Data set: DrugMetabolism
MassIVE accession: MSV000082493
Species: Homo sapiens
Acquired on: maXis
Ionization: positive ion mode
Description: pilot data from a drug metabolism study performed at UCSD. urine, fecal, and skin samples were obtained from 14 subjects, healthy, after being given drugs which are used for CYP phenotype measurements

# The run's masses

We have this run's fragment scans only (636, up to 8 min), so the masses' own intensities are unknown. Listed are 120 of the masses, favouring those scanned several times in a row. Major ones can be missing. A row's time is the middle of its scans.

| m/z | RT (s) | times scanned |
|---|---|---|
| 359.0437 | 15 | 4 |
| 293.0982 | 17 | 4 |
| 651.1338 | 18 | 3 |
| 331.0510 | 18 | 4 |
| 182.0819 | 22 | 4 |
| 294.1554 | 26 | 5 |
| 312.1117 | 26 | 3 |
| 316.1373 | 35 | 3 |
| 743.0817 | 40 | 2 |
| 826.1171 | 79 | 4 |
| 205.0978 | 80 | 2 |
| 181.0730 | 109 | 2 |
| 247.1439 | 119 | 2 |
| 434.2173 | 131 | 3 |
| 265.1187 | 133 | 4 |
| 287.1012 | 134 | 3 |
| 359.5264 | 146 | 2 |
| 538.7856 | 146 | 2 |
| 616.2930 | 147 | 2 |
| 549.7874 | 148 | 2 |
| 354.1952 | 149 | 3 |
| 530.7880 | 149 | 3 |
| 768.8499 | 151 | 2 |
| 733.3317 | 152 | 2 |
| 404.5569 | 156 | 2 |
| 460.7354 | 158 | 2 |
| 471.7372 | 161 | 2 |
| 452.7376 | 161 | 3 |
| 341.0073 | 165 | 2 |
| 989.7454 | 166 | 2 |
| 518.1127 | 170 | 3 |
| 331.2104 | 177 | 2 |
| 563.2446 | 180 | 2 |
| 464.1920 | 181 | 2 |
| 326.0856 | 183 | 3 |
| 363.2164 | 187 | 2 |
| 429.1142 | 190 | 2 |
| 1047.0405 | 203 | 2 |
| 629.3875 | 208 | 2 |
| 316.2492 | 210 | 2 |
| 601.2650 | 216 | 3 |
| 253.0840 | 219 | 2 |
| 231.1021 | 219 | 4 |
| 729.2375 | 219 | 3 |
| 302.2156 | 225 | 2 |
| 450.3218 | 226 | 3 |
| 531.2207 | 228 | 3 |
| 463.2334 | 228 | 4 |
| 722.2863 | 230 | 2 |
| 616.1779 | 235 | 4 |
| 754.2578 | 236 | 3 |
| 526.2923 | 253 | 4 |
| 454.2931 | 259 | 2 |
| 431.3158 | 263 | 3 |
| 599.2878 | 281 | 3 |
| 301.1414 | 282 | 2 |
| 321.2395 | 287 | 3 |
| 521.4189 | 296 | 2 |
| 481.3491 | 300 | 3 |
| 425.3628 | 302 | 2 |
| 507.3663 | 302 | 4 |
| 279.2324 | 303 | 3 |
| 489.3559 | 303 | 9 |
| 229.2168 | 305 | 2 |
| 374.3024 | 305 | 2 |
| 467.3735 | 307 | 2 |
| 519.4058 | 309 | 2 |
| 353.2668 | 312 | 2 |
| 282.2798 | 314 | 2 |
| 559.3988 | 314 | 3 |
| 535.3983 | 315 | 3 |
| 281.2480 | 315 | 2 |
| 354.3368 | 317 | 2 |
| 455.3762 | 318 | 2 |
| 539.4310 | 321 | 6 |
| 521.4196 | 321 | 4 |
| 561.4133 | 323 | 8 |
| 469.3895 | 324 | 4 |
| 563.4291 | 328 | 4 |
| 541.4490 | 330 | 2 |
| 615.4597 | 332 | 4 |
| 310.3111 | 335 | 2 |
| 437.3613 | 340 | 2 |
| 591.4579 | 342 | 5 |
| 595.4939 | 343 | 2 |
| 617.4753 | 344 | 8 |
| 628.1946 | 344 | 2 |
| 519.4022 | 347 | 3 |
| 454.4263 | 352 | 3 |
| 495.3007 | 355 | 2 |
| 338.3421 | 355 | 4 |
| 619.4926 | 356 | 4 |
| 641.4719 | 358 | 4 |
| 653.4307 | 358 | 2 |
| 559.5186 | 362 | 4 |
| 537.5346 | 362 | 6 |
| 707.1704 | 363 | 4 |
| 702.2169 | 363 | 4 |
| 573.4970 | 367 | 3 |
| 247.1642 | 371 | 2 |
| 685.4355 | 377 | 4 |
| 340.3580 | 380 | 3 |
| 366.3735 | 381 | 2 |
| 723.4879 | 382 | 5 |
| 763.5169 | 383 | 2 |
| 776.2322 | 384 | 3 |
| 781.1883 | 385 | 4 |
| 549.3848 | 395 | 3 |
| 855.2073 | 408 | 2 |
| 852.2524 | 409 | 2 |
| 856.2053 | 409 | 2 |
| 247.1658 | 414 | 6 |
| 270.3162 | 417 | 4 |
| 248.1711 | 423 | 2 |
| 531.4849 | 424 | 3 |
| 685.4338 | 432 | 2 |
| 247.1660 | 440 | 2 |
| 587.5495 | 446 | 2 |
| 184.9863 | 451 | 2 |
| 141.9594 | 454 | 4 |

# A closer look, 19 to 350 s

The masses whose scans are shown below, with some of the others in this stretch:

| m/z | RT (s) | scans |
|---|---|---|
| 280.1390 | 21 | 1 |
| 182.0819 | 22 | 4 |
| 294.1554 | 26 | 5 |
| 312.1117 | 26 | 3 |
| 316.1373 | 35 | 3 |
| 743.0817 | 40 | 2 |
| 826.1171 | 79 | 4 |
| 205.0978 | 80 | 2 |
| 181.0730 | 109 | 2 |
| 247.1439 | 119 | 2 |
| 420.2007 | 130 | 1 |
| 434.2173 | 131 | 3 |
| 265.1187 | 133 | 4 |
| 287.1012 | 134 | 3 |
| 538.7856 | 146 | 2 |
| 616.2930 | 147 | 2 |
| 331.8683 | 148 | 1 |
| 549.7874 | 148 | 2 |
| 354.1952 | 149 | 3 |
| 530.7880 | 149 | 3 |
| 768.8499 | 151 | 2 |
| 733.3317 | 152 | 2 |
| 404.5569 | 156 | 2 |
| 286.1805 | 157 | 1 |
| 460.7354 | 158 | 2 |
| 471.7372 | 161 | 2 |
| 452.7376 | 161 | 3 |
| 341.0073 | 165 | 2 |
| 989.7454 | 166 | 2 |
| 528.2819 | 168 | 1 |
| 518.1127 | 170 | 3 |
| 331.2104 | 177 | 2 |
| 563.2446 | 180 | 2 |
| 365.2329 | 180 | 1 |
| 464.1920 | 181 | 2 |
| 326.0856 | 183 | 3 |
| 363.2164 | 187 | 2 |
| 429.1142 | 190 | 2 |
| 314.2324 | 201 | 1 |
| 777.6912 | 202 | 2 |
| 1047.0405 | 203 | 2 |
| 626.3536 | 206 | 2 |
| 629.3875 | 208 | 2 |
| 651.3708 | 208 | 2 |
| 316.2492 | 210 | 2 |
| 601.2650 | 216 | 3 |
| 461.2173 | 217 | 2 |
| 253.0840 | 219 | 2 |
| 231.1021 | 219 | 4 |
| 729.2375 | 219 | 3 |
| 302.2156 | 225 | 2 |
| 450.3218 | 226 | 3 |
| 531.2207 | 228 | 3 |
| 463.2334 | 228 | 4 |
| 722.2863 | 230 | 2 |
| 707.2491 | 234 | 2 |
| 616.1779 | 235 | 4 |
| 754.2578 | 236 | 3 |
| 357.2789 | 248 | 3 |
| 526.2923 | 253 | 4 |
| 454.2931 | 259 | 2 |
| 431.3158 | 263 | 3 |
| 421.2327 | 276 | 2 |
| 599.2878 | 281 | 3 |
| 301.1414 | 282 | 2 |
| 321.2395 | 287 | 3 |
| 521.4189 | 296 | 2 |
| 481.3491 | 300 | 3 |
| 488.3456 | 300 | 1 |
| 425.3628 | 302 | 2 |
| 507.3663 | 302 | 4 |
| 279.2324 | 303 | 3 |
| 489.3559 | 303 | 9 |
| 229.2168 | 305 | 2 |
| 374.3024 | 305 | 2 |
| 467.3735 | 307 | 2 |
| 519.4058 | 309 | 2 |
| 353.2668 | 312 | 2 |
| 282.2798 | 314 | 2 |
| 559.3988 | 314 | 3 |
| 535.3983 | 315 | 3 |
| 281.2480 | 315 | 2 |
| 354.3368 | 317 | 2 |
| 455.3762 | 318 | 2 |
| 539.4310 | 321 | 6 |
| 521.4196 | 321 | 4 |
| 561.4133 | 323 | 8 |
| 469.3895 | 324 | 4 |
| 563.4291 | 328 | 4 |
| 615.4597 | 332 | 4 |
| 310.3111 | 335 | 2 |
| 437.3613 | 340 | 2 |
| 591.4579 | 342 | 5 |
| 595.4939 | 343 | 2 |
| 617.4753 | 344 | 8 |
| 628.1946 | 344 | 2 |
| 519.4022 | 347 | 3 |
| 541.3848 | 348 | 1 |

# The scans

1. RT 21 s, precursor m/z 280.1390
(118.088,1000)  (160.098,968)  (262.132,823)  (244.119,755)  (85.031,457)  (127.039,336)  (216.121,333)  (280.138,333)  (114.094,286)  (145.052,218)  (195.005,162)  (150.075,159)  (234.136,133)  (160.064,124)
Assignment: C11H22NO7+; most likely C11H21NO7 as [M+H]+. No structure assigned.
Peak assignments: 280.138 C11H22NO7+ precursor; 262.132 C11H20NO6+ (loss of H2O); 244.119 C11H18NO5+ (loss of 2 H2O); 234.136 C10H20NO5+ (loss of CH2O2); 160.098 C7H14NO3+ (loss of C4H8O4); 127.039 C6H7O3+; 118.088 C5H12NO2+ (loss of C6H10O5); 85.031 C4H5O2+ (loss of C7H17NO5)
Candidates for C11H21NO7 [M+H]+, with the chance of each: CC(C)C(NC(C=O)C(O)C(O)C(O)CO)C(=O)O (0.18); CC(C)C(NC1OC(CO)C(O)C(O)C1O)C(=O)O (0.17); N-(1-deoxy-fructopyranos-1-yl)-valine betaine, CC(C)C(NCC1(O)OCC(O)C(O)C1O)C(=O)O (0.04); N-(1-Deoxy-1-fructosyl)valine, CC(C)C(NCC1(O)OC(CO)C(O)C1O)C(=O)O (0.03); other (0.58)

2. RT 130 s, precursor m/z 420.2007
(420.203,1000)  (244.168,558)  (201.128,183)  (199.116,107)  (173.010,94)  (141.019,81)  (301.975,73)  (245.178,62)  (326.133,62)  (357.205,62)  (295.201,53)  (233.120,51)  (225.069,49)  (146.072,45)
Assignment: The ion is C22H30NO7+. Likely class: Morphinans.
Peak assignments: 420.203 C22H30NO7+ precursor; 245.178 C13H25O4+ (loss of C9H5NO3); 233.120 C14H17O3+ (loss of C8H13NO4); 201.128 C14H17O+; 173.010 C6H5O6+; 141.019 C6H5O4+

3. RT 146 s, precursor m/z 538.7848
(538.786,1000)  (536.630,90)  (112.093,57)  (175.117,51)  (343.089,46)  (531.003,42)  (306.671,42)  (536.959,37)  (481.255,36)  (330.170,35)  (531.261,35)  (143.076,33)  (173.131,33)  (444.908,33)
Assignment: Unknown.

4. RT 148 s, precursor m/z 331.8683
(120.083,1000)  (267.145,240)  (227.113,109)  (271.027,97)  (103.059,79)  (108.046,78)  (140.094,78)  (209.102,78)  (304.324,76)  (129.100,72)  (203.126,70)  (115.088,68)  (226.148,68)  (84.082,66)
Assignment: By mass alone: 115.088 C5H11N2O+, 84.082 C5H10N+.

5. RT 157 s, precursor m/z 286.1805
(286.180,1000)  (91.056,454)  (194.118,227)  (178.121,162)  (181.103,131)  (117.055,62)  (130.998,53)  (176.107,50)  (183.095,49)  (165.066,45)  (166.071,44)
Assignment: C18H24NO2+; most likely C18H23NO2 as [M+H]+. No structure assigned. Likely class: Benzene and substituted derivatives.
Peak assignments: 286.180 C18H24NO2+ precursor; 194.118 C11H16NO2+ (loss of C7H8); 181.103 C14H13+ (loss of C4H11NO2); 176.107 C11H14NO+ (loss of C7H10O); 91.056 C7H7+ (loss of C11H17NO2)
Candidates for C18H23NO2 [M+H]+, with the chance of each: 2-[benzyl(2-phenylmethoxyethyl)amino]ethanol, OCCN(CCOCc1ccccc1)Cc1ccccc1 (0.18); other (0.82)

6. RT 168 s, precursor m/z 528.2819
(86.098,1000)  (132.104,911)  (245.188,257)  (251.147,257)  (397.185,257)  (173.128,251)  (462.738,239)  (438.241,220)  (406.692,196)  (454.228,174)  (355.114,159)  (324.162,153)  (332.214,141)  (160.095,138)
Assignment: By mass alone: 132.104 C6H14NO2+, 86.098 C5H12N+. Possible markers: 86.098 (leucine or isoleucine immonium).

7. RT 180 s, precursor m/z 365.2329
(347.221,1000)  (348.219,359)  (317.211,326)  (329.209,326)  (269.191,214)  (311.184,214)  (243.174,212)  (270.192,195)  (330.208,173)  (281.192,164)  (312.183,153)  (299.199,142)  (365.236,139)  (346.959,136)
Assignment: The ion is C21H33O5+.
Peak assignments: 365.236 C21H33O5+ precursor; 347.221 C21H31O4+ (loss of H2O); 317.211 C20H29O3+ (loss of CH4O2); 311.184 C17H27O5+ (loss of C4H6); 299.199 C20H27O2+; 281.192 C20H25O+; 269.191 C19H25O+; 243.174 C17H23O+ (loss of C4H10O4)
Candidates for C21H32O5 [M+H]+, with the chance of each: Tetrahydrocortisone, CC12CCC(O)CC1CCC1C2C(=O)CC2(C)C1CCC2(O)C(=O)CO (0.26); CC12CCC(=O)CC1CCC1C2C(=O)CC2(C)C1CCC2(O)C(O)CO (0.04); other (0.70)

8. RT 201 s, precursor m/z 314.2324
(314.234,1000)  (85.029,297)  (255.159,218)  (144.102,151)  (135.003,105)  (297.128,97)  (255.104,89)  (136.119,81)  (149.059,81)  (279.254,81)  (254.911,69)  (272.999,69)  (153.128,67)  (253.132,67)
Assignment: acylcarnitine; CAR 10:1; C17H31NO4; [M+H]+.
Peak assignments: 314.234 C17H32NO4+ precursor; 255.159 C14H23O4+ (loss of C3H9N); 153.128 C10H17O+ (loss of C7H15NO3); 144.102 C7H14NO2+ (loss of C10H18O2); 85.029 C4H5O2+

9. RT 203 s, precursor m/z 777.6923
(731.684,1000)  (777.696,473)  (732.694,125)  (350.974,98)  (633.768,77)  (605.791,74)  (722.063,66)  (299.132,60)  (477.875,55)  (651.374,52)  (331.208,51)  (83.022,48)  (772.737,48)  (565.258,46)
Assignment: The ion is C47H94NaO6+. This scan alone may not settle the call.

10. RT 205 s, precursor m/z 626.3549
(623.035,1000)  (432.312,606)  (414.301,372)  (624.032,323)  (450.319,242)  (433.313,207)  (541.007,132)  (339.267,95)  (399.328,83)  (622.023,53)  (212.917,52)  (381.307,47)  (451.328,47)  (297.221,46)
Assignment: C32H52NO11+; most likely C32H51NO11 as [M+H]+. No structure assigned. Much of the strong signal is not assigned to this ion.

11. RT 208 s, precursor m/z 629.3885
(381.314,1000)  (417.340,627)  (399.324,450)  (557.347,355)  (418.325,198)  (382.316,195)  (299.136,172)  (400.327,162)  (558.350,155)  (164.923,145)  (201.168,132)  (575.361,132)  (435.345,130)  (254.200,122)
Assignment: The ion is C33H57O11+. This scan alone may not settle the call.

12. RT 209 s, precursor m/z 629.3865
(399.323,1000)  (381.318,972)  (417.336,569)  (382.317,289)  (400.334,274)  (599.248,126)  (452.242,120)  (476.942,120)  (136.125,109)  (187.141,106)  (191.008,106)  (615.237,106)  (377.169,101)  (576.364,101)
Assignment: The ion is C33H57O11+. This scan alone may not settle the call.

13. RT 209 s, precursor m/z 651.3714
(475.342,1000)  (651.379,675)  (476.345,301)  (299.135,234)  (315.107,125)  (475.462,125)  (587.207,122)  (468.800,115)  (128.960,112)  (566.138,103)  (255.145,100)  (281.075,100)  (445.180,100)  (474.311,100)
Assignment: C33H56NaO11+; most likely C33H56O11 as [M+Na]+. No structure assigned. Likely class: Steroids and steroid derivatives. Another ion of the same compound would help confirm this.
Peak assignments: 651.379 C33H56NaO11+ precursor; 475.342 C27H48NaO5+ (loss of C6H8O6); 299.135 C11H23O9+; 255.145 C10H23O7+

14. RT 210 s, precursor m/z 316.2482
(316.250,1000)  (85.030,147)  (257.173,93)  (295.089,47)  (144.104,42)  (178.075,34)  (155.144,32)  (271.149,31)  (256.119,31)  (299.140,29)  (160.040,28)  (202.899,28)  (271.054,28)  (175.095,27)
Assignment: Tentative composition C17H34NO4+.

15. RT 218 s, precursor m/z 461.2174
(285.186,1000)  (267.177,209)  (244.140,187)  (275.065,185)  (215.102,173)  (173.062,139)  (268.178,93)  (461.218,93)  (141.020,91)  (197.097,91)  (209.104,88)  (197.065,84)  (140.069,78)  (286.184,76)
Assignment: Tentative composition C25H33O8+.
Peak assignments: 461.218 C25H33O8+ precursor; 285.186 C19H25O2+ (loss of C6H8O6); 267.177 C19H23O+ (loss of C6H10O7); 209.104 C8H17O6+; 197.097 C14H13O+; 197.065 C6H13O7+; 173.062 C11H9O2+; 141.020 C6H5O4+

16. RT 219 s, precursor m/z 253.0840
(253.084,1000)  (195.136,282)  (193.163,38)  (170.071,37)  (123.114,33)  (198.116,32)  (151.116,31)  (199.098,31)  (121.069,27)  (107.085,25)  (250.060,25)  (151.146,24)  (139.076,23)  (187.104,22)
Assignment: The ion is C14H14NaO3+. Another ion of the same compound would help confirm this.

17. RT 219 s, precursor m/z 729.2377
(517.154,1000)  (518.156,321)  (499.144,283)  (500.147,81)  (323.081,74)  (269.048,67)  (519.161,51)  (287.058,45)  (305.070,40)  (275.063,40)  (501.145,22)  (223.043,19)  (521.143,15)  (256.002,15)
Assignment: Tentative formulas, best first: C34H42NaO16+ 0.12.

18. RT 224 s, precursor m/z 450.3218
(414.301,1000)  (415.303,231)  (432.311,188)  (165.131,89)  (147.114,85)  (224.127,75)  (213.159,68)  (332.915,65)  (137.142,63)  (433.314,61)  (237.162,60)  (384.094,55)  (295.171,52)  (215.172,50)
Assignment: Tentatively glycodeoxycholic acid, CC(CCC(=O)NCC(=O)O)C1CCC2C3CCC4CC(O)CCC4(C)C3CC(O)C12C (C26H43NO5, [M+H]+). Likely class: Steroids and steroid derivatives.
Peak assignments: 432.311 C26H42NO4+ (loss of H2O); 414.301 C26H40NO3+ (loss of 2 H2O)
Candidates for C26H43NO5 [M+H]+, with the chance of each: glycodeoxycholic acid, CC(CCC(=O)NCC(=O)O)C1CCC2C3CCC4CC(O)CCC4(C)C3CC(O)C12C (0.56); Glycohyodeoxycholic acid, CC(CCC(=O)NCC(=O)O)C1CCC2C3CC(O)C4CC(O)CCC4(C)C3CCC12C (0.05); other (0.39)

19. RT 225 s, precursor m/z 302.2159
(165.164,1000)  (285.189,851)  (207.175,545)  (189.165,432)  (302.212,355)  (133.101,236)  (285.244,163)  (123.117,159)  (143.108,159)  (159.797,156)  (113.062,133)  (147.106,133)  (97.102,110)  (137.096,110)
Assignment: The ion is C16H32NO2S+. This scan alone may not settle the call.
Peak assignments: 285.189 C16H29O2S+ (loss of NH3); 207.175 C14H23O+; 189.165 C14H21+; 165.164 C12H21+ (loss of C4H11NO2S); 143.108 C8H15O2+ (loss of C8H17NS); 137.096 C9H13O+; 133.101 C10H13+; 123.117 C9H15+ (loss of C7H17NO2S); 97.102 C7H13+

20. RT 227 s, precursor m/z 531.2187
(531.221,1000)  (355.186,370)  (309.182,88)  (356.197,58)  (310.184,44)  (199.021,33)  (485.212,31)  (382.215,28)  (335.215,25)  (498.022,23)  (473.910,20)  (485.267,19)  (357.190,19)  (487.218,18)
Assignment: Tentative composition C26H36NaO10+. This scan alone may not settle the call.

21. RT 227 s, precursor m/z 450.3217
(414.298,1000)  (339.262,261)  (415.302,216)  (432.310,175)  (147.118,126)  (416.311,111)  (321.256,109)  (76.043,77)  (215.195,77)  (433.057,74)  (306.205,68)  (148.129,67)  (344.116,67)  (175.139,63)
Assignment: The ion is C26H44NO5+.

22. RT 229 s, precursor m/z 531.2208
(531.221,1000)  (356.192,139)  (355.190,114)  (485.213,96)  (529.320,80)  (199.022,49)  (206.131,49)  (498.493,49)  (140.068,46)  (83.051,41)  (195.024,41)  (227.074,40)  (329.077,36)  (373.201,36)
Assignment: Tentative composition C26H36NaO10+. This scan alone may not settle the call.

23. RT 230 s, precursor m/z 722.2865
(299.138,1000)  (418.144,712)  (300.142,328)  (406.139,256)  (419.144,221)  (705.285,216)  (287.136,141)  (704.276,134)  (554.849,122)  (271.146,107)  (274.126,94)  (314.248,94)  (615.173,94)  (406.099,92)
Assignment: Tentative formulas, best first: C38H44NO13+ 0.27. Mass differences fit H2O to 704.276.

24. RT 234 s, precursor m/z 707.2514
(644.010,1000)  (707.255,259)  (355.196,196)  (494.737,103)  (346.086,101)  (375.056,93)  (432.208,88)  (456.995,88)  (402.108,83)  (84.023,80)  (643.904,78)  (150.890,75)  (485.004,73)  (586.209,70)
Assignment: Tentative composition C32H44NaO16+. Much of the strong signal is not assigned to this ion.

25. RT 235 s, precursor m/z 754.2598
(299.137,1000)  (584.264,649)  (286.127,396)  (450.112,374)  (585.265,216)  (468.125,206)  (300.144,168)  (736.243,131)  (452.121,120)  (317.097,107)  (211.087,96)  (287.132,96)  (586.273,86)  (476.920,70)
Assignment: Tentative formulas, best first: C34H44NO18+ 0.11.

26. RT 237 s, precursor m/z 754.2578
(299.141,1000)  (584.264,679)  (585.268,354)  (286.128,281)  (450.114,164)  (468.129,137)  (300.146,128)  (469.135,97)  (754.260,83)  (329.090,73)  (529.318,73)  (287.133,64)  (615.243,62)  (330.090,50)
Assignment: Tentative formulas, best first: C34H44NO18+ 0.30.

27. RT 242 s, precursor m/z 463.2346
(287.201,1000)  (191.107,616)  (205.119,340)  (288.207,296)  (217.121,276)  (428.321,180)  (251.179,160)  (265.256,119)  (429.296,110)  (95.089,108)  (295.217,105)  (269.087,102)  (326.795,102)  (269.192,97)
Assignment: The ion is C25H35O8+. This scan alone may not settle the call.
Peak assignments: 287.201 C19H27O2+ (loss of C6H8O6); 269.192 C19H25O+ (loss of C6H10O7); 251.179 C19H23+; 217.121 C14H17O2+; 191.107 C12H15O2+

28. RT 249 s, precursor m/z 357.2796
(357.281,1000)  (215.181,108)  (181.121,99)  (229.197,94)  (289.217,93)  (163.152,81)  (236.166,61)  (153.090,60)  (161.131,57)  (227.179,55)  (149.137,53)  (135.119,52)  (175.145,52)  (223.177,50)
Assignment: Tentative composition C24H37O2+.

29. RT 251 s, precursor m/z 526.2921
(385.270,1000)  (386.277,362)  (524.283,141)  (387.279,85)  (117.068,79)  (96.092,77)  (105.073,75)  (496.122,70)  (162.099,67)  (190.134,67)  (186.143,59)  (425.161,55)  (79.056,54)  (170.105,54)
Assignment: Tentative composition C27H45NO7P+. Likely class: Glycerophospholipids.

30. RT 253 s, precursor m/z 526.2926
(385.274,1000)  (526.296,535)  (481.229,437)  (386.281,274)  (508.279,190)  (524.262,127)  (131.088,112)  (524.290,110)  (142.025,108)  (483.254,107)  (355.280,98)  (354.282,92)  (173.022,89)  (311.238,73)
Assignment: The ion is C27H45NO7P+.

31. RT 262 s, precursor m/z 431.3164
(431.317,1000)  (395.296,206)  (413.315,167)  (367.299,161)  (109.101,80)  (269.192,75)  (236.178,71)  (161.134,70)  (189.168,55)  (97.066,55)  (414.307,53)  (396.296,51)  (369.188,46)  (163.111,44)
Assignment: The ion is C27H43O4+.

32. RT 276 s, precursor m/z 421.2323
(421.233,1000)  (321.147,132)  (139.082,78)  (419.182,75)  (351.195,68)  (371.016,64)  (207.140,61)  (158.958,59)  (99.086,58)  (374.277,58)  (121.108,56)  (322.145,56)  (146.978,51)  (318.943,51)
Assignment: Tentatively Tri(butoxyethyl)phosphate, CCCCOCCOP(=O)(OCCOCCCC)OCCOCCCC (C18H39O7P, [M+Na]+).

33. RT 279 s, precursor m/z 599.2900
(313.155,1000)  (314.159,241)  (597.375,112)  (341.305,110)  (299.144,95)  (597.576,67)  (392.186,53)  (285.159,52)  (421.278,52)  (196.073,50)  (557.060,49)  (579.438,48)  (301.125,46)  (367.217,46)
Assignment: C34H39N4O6+; most likely C34H38N4O6 as [M+H]+. No structure assigned. This scan alone may not settle the call.
Peak assignments: 301.125 C21H17O2+; 196.073 C8H10N3O3+
Candidates for C34H38N4O6 [M+H]+, with the chance of each: C=CC1=C(C)C(=O)NC1=Cc1[nH]c(C(C)c2[nH]c(C=C3NC(=O)C(C)=C3C=C)c(C)c2CCC(=O)O)c(CCC(=O)O)c1C (0.06); C=CC1=C(C)C(=Cc2[nH]c(Cc3[nH]c(C=C4NC(=O)C(C)=C4C=C)c(C)c3CCC(=O)O)c(CCC(=O)OC)c2C)NC1=O (0.04); C=CC1=C(C)C(=Cc2[nH]c(Cc3[nH]c(C=C4NC(=O)C(C)=C4C=C)c(C)c3CCC(=O)OC)c(CCC(=O)O)c2C)NC1=O (0.03); C=CC1=C(C)C(=O)NC1=Cc1[nH]c(Cc2[nH]c(C=C3NC(=O)C(C)=C3C=C)c(C)c2CCC(=O)OC)c(CCC(=O)O)c1C (0.03); other (0.84)

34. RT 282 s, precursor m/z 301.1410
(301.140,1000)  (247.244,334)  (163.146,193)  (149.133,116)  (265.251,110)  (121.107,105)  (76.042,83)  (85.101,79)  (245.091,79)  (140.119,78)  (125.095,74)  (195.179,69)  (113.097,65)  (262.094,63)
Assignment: Tentative composition C16H22NaO4+. This scan alone may not settle the call.

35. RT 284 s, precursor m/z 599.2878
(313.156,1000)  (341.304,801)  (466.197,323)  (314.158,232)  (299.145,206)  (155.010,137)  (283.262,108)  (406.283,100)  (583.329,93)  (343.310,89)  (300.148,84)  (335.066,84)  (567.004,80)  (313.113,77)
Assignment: C34H39N4O6+; most likely C34H38N4O6 as [M+H]+. No structure assigned. Likely class: Tetrapyrroles and derivatives. This scan alone may not settle the call.
Peak assignments: 335.066 C18H11N2O5+; 299.145 C22H19O+; 155.010 C5H3N2O4+
Candidates for C34H38N4O6 [M+H]+, with the chance of each: C=CC1=C(C)C(=Cc2[nH]c(Cc3[nH]c(C=C4NC(=O)C(C)=C4C=C)c(C)c3CCC(=O)O)c(CCC(=O)OC)c2C)NC1=O (0.15); C=CC1=C(C)C(=Cc2[nH]c(Cc3[nH]c(C=C4NC(=O)C(C)=C4C=C)c(C)c3CCC(=O)OC)c(CCC(=O)O)c2C)NC1=O (0.05); C=CC1=C(C)C(=O)NC1=Cc1[nH]c(Cc2[nH]c(C=C3NC(=O)C(C)=C3C=C)c(C)c2CCC(=O)OC)c(CCC(=O)O)c1C (0.05); COc1cc(-c2ccc(N(C)CCN(C)c3ccc(-c4cc(OC)c(C(C)=O)c(OC)c4)nc3)cn2)cc(OC)c1C(C)=O (0.05); C=CC1=C(C)C(=Cc2[nH]c(Cc3[nH]c(C=C4NC(=O)C(C=C)=C4C)c(C)c3CCC(=O)OC)c(CCC(=O)O)c2C)NC1=O (0.03); other (0.67)

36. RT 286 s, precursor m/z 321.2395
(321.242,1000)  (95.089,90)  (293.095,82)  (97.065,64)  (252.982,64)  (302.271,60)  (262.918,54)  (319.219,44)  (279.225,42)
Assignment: Tentative composition C20H33O3+. This scan alone may not settle the call.

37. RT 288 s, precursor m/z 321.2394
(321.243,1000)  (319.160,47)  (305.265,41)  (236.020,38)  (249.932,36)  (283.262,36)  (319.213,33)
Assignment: Tentative composition C20H33O3+. This scan alone may not settle the call.

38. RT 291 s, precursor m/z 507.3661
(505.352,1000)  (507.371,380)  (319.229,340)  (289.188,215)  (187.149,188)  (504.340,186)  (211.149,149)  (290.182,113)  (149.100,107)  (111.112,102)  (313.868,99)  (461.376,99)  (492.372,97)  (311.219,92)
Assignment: Tentative composition C30H51O6+. This scan alone may not settle the call.

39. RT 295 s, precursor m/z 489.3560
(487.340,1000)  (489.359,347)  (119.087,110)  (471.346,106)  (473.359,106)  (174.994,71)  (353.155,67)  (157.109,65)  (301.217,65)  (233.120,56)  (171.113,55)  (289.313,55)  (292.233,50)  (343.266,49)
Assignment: The ion is C30H49O5+. This scan alone may not settle the call.

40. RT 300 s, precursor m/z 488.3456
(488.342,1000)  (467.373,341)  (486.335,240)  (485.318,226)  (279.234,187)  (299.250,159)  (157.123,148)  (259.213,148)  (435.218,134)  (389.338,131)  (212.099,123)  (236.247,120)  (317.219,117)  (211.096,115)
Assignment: No annotation.

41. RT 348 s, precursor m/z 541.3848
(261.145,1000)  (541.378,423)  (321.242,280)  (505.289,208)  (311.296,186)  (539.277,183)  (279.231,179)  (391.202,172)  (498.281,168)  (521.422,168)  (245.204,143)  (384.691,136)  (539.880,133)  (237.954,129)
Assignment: Tentative composition C32H54NaO5+. Another ion of the same compound would help confirm this.

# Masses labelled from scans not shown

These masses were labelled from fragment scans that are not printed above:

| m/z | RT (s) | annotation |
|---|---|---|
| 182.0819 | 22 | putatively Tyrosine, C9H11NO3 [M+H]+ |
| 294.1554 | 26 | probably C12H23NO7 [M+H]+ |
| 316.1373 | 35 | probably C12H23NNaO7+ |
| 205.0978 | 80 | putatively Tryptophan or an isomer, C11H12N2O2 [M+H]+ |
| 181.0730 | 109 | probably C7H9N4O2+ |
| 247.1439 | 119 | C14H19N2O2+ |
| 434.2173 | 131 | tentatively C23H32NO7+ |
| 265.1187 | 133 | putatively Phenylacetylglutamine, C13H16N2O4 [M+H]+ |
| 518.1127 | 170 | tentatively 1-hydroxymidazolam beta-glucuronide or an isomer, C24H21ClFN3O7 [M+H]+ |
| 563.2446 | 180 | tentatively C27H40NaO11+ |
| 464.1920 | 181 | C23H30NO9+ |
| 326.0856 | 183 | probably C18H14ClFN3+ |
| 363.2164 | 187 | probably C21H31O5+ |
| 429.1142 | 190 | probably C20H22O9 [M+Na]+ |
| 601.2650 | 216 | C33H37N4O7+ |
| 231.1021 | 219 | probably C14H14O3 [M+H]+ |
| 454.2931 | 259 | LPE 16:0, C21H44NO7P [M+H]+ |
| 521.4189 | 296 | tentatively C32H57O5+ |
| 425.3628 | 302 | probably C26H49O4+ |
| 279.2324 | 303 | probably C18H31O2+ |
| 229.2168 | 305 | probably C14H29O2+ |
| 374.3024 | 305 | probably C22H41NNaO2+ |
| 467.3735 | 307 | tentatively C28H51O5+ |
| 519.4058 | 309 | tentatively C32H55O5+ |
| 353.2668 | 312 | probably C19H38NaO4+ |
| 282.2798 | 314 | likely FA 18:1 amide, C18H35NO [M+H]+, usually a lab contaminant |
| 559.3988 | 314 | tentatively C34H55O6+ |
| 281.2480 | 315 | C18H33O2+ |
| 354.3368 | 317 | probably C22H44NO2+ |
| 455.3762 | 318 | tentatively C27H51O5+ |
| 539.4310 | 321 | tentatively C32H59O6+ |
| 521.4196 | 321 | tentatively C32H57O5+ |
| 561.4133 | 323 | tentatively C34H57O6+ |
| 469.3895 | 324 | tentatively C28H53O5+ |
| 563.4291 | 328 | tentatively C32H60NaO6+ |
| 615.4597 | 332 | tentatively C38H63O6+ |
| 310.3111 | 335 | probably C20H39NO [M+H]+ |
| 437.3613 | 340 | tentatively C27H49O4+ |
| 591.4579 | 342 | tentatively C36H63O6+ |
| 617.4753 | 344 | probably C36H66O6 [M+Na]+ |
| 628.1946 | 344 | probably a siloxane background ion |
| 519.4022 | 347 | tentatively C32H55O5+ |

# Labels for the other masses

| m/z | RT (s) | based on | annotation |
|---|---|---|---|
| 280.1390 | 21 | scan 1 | probably C11H21NO7 [M+H]+ |
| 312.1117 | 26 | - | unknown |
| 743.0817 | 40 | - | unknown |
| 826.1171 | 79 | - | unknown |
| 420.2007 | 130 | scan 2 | C22H30NO7+ |
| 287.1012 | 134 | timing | probably [M+Na]+ of the molecule that gives 265.1187 (putatively Phenylacetylglutamine) |
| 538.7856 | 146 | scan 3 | unknown |
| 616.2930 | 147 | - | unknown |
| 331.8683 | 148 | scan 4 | unknown |
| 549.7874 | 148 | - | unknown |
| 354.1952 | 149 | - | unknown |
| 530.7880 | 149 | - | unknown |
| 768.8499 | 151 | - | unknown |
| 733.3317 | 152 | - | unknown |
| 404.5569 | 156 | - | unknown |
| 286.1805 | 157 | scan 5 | probably C18H23NO2 [M+H]+ |
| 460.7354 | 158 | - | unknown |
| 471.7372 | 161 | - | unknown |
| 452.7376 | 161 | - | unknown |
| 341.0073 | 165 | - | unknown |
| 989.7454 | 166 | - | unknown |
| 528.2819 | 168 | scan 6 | unknown |
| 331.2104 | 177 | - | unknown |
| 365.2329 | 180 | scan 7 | C21H33O5+ |
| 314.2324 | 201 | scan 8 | CAR 10:1, C17H31NO4 [M+H]+ |
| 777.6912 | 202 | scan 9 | probably C47H94NaO6+ |
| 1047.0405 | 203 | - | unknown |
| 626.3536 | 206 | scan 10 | probably C32H51NO11 [M+H]+ (the spectrum may be mixed) |
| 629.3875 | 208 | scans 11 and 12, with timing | probably [M+H]+ of the molecule that gives 651.3708 (C33H56O11) |
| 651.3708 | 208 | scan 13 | probably C33H56O11 [M+Na]+ |
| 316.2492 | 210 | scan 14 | tentatively C17H34NO4+ |
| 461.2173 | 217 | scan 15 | tentatively C25H33O8+ |
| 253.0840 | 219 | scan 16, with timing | probably [M+Na]+ of the molecule that gives 231.1021 (C14H14O3) |
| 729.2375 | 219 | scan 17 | unknown |
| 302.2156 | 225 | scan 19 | probably C16H32NO2S+ |
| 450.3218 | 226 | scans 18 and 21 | tentatively glycodeoxycholic acid, C26H43NO5 [M+H]+ |
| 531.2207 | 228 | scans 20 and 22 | tentatively C26H36NaO10+ |
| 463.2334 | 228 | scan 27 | probably C25H35O8+ |
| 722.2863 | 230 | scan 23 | unknown |
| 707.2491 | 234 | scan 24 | tentatively C32H44NaO16+ (the spectrum may be mixed) |
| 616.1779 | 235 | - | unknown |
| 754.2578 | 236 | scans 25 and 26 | unknown |
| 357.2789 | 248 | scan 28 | tentatively C24H37O2+ |
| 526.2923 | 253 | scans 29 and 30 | tentatively C27H45NO7P+ |
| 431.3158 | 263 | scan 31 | probably C27H43O4+ |
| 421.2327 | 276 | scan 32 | tentatively Tri(butoxyethyl)phosphate, C18H39O7P [M+Na]+, usually a lab contaminant |
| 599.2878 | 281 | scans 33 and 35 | probably C34H38N4O6 [M+H]+ |
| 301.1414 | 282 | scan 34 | tentatively C16H22NaO4+ |
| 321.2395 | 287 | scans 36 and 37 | tentatively C20H33O3+ |
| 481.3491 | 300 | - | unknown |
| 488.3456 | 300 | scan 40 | unknown |
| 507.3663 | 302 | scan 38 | tentatively C30H51O6+ |
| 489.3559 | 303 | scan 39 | probably C30H49O5+ |
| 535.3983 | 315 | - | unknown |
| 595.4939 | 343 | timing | probably [M+H]+ of the molecule that gives 617.4753 (C36H66O6) |
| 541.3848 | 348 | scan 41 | tentatively C32H54NaO5+ |

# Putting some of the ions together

- At 133 s, 2 masses probably come from one molecule, putatively Phenylacetylglutamine (C13H16N2O4): 265.1187 [M+H]+ and 287.1012 [M+Na]+.
- At 208 s, 2 masses probably come from one molecule, C33H56O11: 651.3708 [M+Na]+ and 629.3875 [M+H]+.
- At 219 s, 2 masses probably come from one molecule, C14H14O3: 231.1021 [M+H]+ and 253.0840 [M+Na]+.
- At 344 s, 2 masses probably come from one molecule, C36H66O6: 617.4753 [M+Na]+ and 595.4939 [M+H]+.